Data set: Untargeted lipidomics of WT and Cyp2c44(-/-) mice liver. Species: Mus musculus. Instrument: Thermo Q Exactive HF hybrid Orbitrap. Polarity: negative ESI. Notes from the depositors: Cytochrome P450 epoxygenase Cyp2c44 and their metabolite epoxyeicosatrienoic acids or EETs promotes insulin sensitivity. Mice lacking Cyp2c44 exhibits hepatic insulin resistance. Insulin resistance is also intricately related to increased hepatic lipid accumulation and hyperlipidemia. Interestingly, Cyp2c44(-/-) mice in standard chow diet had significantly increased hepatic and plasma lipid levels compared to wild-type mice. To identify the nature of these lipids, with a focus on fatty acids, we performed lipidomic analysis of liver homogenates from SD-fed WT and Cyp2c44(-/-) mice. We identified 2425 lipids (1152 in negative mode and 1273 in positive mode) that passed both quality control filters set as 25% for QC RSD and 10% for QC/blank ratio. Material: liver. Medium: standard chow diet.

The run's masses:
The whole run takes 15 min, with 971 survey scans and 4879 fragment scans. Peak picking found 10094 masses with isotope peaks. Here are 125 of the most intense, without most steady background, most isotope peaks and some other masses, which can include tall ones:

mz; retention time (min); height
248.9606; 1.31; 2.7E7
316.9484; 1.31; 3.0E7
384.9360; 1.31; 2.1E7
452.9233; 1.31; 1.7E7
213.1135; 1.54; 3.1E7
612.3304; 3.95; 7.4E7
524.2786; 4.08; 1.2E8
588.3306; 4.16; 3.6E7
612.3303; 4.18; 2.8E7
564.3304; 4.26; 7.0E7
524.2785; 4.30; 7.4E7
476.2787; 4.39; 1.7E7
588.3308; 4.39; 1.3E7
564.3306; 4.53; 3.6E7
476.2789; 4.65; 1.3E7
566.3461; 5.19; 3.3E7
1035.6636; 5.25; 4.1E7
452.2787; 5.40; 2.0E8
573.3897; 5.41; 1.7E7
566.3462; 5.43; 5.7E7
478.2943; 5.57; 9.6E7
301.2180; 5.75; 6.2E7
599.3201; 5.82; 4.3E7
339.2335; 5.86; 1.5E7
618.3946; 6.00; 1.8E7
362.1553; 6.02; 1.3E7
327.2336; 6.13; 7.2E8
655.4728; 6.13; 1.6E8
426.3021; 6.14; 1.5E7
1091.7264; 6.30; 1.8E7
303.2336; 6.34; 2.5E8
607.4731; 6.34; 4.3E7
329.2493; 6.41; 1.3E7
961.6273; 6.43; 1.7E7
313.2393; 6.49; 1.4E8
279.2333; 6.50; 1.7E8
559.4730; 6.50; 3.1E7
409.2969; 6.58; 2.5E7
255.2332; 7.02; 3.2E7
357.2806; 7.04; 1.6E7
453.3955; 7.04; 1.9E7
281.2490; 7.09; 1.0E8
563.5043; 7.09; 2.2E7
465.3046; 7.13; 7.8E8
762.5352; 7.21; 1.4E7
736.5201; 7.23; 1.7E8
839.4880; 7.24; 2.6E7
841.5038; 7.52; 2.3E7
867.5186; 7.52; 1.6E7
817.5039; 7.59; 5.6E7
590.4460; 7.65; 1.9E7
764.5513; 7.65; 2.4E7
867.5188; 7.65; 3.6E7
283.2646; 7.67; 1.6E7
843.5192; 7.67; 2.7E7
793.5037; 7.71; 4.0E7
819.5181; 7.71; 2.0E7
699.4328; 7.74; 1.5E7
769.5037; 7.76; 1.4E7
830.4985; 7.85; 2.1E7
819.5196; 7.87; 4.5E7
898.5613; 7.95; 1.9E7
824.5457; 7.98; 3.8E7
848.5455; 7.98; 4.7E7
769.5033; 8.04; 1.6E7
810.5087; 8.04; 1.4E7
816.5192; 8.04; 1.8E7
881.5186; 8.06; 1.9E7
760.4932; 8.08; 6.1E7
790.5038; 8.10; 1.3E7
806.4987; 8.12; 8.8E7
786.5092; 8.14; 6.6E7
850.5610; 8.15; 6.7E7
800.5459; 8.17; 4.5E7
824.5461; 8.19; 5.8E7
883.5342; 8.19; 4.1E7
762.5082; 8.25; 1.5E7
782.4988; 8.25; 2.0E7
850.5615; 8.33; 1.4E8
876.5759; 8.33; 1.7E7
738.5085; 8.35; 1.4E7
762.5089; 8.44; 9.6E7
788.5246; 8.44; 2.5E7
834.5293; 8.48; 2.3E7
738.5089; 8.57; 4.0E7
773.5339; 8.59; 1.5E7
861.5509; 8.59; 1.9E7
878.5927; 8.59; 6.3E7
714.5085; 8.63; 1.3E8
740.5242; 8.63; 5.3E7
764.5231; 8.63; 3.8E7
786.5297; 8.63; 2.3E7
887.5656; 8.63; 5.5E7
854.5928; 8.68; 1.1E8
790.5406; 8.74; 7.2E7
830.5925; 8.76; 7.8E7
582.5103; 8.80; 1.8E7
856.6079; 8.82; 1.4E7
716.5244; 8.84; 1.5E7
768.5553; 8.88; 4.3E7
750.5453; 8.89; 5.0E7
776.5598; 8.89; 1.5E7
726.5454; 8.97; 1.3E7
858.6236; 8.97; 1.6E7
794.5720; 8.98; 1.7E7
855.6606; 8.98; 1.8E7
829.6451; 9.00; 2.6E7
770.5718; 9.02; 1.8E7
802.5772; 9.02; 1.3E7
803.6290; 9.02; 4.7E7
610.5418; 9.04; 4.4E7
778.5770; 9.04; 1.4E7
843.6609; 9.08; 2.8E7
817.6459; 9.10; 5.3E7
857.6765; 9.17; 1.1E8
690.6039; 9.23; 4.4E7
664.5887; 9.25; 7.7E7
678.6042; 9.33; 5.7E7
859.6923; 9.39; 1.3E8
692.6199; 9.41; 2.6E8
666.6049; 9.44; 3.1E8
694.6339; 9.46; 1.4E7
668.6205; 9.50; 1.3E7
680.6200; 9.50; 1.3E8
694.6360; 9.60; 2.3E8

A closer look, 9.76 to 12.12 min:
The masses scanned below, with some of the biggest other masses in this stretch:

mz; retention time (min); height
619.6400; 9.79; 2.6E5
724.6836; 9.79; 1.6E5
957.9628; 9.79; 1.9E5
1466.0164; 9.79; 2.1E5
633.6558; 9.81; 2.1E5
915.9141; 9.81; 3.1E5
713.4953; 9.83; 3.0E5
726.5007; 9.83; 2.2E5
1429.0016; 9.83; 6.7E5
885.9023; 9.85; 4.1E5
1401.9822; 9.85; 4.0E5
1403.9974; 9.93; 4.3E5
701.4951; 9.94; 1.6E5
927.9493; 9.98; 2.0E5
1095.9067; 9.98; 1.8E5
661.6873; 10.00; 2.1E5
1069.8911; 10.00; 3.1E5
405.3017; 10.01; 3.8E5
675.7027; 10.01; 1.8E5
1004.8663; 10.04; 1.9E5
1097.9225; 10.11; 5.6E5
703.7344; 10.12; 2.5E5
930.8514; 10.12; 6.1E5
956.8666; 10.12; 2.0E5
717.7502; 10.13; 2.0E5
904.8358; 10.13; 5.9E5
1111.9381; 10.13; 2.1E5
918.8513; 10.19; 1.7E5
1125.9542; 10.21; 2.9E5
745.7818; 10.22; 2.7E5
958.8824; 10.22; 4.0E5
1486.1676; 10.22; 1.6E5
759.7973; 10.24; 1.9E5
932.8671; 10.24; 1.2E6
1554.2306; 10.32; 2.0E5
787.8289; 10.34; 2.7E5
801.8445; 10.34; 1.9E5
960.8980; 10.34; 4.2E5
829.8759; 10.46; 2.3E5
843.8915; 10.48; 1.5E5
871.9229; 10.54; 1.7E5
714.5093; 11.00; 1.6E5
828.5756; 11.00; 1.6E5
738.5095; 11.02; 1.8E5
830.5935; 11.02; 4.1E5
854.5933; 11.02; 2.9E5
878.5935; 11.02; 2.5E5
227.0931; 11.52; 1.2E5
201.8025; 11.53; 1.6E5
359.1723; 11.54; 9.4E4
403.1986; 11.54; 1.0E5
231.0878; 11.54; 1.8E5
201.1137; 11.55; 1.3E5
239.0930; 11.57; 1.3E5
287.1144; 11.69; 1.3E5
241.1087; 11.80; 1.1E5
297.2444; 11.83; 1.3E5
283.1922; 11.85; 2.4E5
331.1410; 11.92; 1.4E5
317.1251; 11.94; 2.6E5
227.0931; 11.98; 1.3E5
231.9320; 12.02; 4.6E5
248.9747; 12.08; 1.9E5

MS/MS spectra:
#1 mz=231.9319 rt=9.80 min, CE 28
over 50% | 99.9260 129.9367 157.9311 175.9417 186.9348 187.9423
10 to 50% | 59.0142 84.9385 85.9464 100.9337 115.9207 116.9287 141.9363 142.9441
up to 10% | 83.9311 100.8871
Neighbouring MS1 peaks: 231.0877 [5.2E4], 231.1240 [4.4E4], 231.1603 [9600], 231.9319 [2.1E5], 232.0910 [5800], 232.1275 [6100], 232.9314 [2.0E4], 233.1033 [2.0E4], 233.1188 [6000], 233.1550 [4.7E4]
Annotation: Likely inorganic or metal-containing ion.

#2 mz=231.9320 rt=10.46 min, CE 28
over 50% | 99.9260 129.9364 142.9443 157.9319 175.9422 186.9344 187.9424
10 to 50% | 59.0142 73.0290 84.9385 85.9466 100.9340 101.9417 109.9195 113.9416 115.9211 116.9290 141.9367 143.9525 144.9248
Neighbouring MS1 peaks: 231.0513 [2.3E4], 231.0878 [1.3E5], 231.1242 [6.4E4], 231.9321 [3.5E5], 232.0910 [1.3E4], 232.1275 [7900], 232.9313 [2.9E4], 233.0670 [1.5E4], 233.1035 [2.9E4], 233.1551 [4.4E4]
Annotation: Likely inorganic or metal-containing ion.

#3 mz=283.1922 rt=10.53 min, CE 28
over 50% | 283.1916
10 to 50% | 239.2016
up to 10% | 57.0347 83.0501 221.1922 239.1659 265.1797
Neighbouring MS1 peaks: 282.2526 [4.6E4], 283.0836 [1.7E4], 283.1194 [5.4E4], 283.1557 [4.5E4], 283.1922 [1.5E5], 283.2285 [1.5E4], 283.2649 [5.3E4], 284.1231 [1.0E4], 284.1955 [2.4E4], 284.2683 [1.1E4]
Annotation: C16H27O4-; most likely C16H28O4 as [M-H]-. No structure assigned. The spectrum may be mixed.
Peaks: 57.0347 = C3H5O-; 83.0501 = C5H7O-; 221.1922 = C15H25O-; 239.1659 = C14H23O3-; 239.2016 = C15H27O2-; 283.1916 = C16H27O4- precursor

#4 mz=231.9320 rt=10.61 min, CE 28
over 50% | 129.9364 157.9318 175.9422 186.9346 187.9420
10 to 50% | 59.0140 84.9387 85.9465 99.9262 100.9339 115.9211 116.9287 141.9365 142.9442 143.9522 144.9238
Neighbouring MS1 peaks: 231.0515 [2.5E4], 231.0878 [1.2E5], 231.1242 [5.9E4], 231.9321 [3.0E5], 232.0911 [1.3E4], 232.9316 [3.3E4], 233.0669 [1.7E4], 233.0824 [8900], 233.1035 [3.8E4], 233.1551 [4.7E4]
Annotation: Likely inorganic or metal-containing ion.

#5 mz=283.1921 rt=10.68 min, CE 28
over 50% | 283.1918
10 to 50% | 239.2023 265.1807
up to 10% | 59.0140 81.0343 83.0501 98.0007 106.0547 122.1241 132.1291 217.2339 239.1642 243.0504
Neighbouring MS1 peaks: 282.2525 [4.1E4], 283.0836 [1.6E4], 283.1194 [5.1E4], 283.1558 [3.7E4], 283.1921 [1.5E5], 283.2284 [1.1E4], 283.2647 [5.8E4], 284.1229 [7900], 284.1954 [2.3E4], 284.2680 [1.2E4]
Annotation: C16H27O4-; most likely C16H28O4 as [M-H]-. No structure assigned. The spectrum may be mixed.
Peaks: 59.0140 = C2H3O2-; 81.0343 = C5H5O-; 83.0501 = C5H7O-; 239.2023 = C15H27O2-; 265.1807 = C16H25O3-; 283.1918 = C16H27O4- precursor

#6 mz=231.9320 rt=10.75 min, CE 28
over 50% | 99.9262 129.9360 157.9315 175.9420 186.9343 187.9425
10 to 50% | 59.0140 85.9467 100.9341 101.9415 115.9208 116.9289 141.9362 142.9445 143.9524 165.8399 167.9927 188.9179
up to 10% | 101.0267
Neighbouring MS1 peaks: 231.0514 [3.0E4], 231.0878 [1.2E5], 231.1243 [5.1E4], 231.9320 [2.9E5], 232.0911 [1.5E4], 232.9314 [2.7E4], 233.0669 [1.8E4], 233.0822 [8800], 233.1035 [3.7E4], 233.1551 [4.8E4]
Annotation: Likely inorganic or metal-containing ion.

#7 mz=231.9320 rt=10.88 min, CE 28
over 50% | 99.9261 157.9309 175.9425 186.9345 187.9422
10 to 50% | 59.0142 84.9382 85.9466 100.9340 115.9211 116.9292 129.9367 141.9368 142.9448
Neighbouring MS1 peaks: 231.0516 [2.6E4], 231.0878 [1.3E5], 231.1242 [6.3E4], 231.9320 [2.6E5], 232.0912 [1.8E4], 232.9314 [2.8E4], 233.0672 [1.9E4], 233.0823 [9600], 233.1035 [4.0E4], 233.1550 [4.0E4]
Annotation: Likely inorganic or metal-containing ion.

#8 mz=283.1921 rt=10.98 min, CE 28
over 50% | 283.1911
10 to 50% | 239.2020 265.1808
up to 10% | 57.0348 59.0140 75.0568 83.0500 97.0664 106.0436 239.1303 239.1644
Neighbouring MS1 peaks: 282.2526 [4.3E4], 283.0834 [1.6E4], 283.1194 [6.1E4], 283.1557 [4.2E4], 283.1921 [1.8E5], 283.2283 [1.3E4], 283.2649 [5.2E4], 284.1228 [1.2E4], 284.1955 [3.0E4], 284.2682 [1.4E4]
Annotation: C16H27O4-; most likely C16H28O4 as [M-H]-. No structure assigned. The spectrum may be mixed.
Peaks: 57.0348 = C3H5O-; 59.0140 = C2H3O2-; 83.0500 = C5H7O-; 97.0664 = C6H9O-; 239.2020 = C15H27O2-; 265.1808 = C16H25O3-; 283.1911 = C16H27O4- precursor

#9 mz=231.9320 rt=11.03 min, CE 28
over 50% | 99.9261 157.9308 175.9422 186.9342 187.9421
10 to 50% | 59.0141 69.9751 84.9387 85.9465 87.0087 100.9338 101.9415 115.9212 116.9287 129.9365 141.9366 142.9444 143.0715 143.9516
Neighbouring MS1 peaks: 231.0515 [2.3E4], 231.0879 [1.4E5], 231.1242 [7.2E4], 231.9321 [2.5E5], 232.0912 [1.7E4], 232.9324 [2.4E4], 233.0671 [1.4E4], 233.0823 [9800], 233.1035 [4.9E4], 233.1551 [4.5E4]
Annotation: Likely inorganic or metal-containing ion.

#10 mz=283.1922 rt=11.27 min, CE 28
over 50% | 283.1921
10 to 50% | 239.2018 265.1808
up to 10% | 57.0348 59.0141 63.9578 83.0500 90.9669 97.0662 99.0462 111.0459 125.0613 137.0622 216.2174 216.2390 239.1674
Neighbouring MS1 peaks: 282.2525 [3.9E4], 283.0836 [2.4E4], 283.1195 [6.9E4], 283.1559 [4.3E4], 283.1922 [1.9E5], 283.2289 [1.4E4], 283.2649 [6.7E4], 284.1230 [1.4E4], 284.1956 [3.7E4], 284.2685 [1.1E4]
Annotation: C16H27O4-; most likely C16H28O4 as [M-H]-. No structure assigned. The spectrum may be mixed.
Peaks: 57.0348 = C3H5O-; 59.0141 = C2H3O2-; 83.0500 = C5H7O-; 97.0662 = C6H9O-; 99.0462 = C5H7O2-; 111.0459 = C6H7O2-; 125.0613 = C7H9O2-; 239.2018 = C15H27O2-; 265.1808 = C16H25O3-; 283.1921 = C16H27O4- precursor

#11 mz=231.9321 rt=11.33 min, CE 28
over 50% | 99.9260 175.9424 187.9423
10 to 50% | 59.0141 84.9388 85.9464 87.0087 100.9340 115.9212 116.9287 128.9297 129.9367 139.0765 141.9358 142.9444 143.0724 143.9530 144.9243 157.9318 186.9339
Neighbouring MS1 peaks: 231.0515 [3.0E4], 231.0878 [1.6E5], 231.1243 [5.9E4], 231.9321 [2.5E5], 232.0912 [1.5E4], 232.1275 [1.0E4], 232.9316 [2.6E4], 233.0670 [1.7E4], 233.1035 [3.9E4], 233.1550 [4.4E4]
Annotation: Likely inorganic or metal-containing ion.

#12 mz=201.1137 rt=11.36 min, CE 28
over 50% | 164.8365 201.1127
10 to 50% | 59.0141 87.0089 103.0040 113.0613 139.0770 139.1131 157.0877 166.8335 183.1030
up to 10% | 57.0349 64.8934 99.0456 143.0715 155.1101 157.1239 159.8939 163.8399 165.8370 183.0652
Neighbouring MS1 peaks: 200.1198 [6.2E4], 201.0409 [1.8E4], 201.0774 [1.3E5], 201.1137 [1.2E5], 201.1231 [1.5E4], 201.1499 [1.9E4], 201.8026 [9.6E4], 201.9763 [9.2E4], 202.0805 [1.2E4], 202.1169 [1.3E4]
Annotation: Composition C10H17O4-; not identified further. The spectrum may be mixed.
Peaks: 57.0349 = C3H5O-; 59.0141 = C2H3O2-; 87.0089 = C3H3O3-; 99.0456 = C5H7O2-; 103.0040 = C3H3O4-; 113.0613 = C6H9O2-; 139.0770 = C8H11O2-; 139.1131 = C9H15O-; 143.0715 = C7H11O3-; 157.0877 = C8H13O3-; 157.1239 = C9H17O2-; 183.1030 = C10H15O3-; 201.1127 = C10H17O4- precursor

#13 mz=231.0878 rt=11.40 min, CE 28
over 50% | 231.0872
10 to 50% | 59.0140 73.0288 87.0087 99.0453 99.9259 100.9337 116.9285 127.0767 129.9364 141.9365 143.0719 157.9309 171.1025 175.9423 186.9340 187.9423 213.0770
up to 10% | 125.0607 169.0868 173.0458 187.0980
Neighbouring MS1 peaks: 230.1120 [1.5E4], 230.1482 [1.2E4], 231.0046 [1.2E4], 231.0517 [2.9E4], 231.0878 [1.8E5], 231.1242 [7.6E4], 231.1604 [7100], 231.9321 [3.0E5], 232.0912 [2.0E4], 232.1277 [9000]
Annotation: Composition C10H15O6-; not identified further.

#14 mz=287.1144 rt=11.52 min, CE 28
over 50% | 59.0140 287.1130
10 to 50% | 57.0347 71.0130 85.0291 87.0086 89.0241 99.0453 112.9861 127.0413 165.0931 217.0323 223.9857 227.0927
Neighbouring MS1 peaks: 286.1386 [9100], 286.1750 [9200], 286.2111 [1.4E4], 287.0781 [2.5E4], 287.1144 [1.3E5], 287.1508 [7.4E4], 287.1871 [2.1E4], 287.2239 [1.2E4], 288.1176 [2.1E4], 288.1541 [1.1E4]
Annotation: Best ion formula, uncertain: C13H19O7-. The spectrum may be mixed.
Peaks: 57.0347 = C3H5O-; 59.0140 = C2H3O2-; 71.0130 = C3H3O2-; 85.0291 = C4H5O2-; 87.0086 = C3H3O3-; 89.0241 = C3H5O3-; 99.0453 = C5H7O2-; 165.0931 = C10H13O2-; 227.0927 = C11H15O5-; 287.1130 = C13H19O7- precursor

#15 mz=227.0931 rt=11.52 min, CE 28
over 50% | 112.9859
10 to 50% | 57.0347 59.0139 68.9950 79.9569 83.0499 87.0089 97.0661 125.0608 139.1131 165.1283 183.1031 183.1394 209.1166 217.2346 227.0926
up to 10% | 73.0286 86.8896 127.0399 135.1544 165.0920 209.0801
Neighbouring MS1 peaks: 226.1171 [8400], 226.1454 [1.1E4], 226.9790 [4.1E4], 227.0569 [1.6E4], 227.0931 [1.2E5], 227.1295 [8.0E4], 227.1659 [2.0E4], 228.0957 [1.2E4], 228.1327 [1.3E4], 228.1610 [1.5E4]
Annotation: Best ion formula, uncertain: C11H15O5-. The spectrum may be mixed.

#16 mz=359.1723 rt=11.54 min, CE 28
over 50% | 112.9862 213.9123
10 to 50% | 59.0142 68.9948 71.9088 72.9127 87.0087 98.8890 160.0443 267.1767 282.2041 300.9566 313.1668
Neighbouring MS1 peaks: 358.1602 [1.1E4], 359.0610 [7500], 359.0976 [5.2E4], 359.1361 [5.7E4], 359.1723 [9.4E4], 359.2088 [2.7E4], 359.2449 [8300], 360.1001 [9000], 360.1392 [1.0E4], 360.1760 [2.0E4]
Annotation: By mass alone: 87.0087 C3H3O3-, 59.0142 C2H3O2-. Formula: undetermined. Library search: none. The spectrum may be mixed.

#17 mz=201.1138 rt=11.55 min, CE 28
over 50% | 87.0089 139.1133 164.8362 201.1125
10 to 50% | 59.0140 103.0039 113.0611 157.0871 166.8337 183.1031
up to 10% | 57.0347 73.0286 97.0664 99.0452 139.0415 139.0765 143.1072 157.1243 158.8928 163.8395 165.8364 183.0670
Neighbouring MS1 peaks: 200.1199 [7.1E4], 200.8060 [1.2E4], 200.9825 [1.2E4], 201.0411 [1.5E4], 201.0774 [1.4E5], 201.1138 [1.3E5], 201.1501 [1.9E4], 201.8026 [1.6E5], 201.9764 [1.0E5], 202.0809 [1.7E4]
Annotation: Composition C10H17O4-; not identified further. The spectrum may be mixed.
Peaks: 57.0347 = C3H5O-; 59.0140 = C2H3O2-; 87.0089 = C3H3O3-; 97.0664 = C6H9O-; 99.0452 = C5H7O2-; 103.0039 = C3H3O4-; 113.0611 = C6H9O2-; 139.0765 = C8H11O2-; 139.1133 = C9H15O-; 143.1072 = C8H15O2-; 157.0871 = C8H13O3-; 157.1243 = C9H17O2-; 183.1031 = C10H15O3-; 201.1125 = C10H17O4- precursor

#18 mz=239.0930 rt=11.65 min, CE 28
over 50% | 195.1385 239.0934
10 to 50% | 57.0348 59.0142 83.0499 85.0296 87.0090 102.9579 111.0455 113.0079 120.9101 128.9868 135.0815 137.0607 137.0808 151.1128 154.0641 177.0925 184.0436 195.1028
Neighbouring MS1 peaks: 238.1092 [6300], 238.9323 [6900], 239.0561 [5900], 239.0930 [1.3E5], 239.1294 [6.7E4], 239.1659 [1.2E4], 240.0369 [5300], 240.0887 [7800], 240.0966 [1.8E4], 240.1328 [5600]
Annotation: C12H15O5-; most likely C12H16O5 as [M-H]-. No structure assigned.
Structure candidates for C12H16O5 [M-H]-, most likely first: CMPF, CCCc1oc(CCC(=O)O)c(C(=O)O)c1C 28%; 3,4-dimethyl-5-carboxyethyl-2-furanpropanoic acid, Cc1c(CCC(=O)O)oc(CCC(=O)O)c1C 4%; none of these 68%
Peaks: 57.0348 = C3H5O-; 59.0142 = C2H3O2-; 83.0499 = C5H7O-; 85.0296 = C4H5O2-; 87.0090 = C3H3O3-; 111.0455 = C6H7O2-; 135.0815 = C9H11O-; 137.0607 = C8H9O2-; 151.1128 = C10H15O-; 154.0641 = C8H10O3-•; 177.0925 = C11H13O2-; 195.1028 = C11H15O3-; 239.0934 = C12H15O5- precursor

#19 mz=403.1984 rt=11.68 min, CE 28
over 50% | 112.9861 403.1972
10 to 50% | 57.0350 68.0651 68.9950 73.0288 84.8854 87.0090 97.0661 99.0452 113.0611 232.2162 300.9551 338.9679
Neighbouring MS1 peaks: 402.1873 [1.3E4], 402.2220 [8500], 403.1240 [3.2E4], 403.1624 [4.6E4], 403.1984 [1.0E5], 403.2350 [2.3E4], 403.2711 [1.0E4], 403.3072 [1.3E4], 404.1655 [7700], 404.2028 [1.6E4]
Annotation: By mass alone: 113.0611 C6H9O2-, 99.0452 C5H7O2-, 97.0661 C6H9O-, 87.0090 C3H3O3-, 57.0350 C3H5O-. Formula: undetermined. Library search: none. The spectrum may be mixed.

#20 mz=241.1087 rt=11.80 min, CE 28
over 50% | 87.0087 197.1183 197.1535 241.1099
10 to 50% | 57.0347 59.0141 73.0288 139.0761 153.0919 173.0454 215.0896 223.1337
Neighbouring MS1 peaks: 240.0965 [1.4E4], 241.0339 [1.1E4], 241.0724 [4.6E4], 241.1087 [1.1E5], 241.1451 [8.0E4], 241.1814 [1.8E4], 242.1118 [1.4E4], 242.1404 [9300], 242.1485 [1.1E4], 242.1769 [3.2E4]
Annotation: Best ion formula, uncertain: C12H17O5-. The spectrum may be mixed.
Peaks: 57.0347 = C3H5O-; 59.0141 = C2H3O2-; 73.0288 = C3H5O2-; 87.0087 = C3H3O3-; 139.0761 = C8H11O2-; 153.0919 = C9H13O2-; 173.0454 = C7H9O5-; 197.1183 = C11H17O3-; 241.1099 = C12H17O5- precursor

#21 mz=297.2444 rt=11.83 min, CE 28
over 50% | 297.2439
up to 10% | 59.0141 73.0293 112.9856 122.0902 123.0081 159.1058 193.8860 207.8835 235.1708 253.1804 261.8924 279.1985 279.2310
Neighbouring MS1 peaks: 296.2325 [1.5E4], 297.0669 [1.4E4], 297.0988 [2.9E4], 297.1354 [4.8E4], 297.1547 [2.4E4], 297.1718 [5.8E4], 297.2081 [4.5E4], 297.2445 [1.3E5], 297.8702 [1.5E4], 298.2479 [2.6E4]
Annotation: Composition C18H33O3-; not identified further. The spectrum may be mixed.

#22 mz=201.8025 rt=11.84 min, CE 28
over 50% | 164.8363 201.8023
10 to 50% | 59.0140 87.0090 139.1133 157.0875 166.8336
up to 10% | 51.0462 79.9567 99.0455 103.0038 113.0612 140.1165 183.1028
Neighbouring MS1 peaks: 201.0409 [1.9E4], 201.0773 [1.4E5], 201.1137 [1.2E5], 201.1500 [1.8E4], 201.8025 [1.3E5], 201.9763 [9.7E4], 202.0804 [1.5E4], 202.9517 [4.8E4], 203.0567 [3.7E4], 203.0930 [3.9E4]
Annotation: Formula: undetermined. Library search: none. The spectrum may be mixed.

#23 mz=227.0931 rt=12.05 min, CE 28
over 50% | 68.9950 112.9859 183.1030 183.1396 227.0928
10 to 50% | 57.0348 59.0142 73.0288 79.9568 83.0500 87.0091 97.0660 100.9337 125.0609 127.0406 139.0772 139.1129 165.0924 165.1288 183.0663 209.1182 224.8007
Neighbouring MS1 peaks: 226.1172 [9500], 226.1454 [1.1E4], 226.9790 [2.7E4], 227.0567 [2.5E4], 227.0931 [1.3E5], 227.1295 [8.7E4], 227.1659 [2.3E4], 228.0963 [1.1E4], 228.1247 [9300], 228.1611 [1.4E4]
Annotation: Best ion formula, uncertain: C11H15O5-. The spectrum may be mixed.
Peaks: 57.0348 = C3H5O-; 59.0142 = C2H3O2-; 73.0288 = C3H5O2-; 83.0500 = C5H7O-; 87.0091 = C3H3O3-; 97.0660 = C6H9O-; 125.0609 = C7H9O2-; 127.0406 = C6H7O3-; 139.0772 = C8H11O2-; 139.1129 = C9H15O-; 165.0924 = C10H13O2-; 183.0663 = C9H11O4-; 183.1030 = C10H15O3-; 227.0928 = C11H15O5- precursor

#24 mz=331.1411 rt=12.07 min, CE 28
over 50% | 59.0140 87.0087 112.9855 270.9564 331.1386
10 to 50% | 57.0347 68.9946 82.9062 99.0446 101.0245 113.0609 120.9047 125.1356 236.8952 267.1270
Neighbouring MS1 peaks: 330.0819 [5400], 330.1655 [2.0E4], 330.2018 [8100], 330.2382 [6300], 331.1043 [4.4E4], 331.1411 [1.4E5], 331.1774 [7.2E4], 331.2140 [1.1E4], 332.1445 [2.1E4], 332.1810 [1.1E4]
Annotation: By mass alone: 113.0609 C6H9O2-, 101.0245 C4H5O3-, 87.0087 C3H3O3-, 59.0140 C2H3O2-, 57.0347 C3H5O-. Formula: undetermined. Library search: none. The spectrum may be mixed.

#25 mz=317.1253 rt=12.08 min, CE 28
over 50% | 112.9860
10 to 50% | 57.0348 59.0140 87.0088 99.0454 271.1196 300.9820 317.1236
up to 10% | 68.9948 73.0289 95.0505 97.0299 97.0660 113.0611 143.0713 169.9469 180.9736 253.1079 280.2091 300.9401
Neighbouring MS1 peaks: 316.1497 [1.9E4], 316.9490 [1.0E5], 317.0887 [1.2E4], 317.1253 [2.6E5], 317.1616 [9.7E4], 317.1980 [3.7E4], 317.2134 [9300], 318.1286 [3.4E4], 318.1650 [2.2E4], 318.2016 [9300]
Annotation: Best ion formula, uncertain: C14H21O8-. The call may need more than this one scan. The spectrum may be mixed.

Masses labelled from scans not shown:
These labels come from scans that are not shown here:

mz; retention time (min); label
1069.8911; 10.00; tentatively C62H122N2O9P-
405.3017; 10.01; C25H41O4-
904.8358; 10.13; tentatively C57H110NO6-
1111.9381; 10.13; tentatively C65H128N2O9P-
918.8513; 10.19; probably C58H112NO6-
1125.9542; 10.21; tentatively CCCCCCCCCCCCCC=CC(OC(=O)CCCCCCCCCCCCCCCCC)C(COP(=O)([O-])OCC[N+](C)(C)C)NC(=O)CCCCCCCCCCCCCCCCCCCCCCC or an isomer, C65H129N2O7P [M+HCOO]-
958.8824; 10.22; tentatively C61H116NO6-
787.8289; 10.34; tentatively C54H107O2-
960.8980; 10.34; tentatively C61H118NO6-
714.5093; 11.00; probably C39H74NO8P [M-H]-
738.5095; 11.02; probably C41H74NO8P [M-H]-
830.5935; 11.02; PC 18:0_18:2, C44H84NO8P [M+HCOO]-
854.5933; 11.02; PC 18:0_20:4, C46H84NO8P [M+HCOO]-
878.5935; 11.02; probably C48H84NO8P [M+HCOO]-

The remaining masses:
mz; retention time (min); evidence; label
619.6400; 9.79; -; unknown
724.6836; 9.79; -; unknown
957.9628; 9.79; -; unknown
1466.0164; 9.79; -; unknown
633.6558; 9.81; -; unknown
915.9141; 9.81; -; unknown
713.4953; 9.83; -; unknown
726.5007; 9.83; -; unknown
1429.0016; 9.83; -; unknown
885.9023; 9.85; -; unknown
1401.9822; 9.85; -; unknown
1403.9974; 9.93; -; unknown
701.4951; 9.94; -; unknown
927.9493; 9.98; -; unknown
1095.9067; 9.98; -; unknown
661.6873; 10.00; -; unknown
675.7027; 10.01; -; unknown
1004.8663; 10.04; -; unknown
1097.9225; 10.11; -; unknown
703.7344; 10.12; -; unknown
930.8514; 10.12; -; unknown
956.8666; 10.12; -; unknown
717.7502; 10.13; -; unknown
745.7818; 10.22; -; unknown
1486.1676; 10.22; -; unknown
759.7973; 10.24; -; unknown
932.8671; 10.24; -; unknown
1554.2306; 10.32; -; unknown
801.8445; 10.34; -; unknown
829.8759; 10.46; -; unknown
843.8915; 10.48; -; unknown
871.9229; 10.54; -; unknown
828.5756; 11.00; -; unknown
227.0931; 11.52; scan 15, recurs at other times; tentatively C11H15O5- (the spectrum may be mixed) (perhaps background, or a peak's tail)
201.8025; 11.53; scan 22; unknown
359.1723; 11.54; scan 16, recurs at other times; unknown (perhaps background, or a peak's tail)
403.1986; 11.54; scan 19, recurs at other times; unknown (perhaps background, or a peak's tail)
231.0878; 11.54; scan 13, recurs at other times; probably C10H15O6- (perhaps background, or a peak's tail)
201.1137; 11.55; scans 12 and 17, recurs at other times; C10H17O4- (the spectrum may be mixed) (perhaps background, or a peak's tail)
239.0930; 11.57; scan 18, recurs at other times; probably C12H16O5 [M-H]- (perhaps background, or a peak's tail)
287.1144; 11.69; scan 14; tentatively C13H19O7- (the spectrum may be mixed)
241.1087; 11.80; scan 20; tentatively C12H17O5- (the spectrum may be mixed)
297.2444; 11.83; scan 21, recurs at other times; probably C18H33O3- (the spectrum may be mixed) (perhaps background, or a peak's tail)
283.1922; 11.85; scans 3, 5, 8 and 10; probably C16H28O4 [M-H]- (the spectrum may be mixed)
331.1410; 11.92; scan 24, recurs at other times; unknown (perhaps background, or a peak's tail)
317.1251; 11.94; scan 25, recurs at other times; tentatively C14H21O8- (the spectrum may be mixed) (perhaps background, or a peak's tail)
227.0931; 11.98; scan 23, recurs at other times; tentatively C11H15O5- (the spectrum may be mixed) (perhaps background, or a peak's tail)
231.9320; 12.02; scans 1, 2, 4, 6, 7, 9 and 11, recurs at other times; probably an inorganic or metal-containing ion (perhaps background, or a peak's tail)
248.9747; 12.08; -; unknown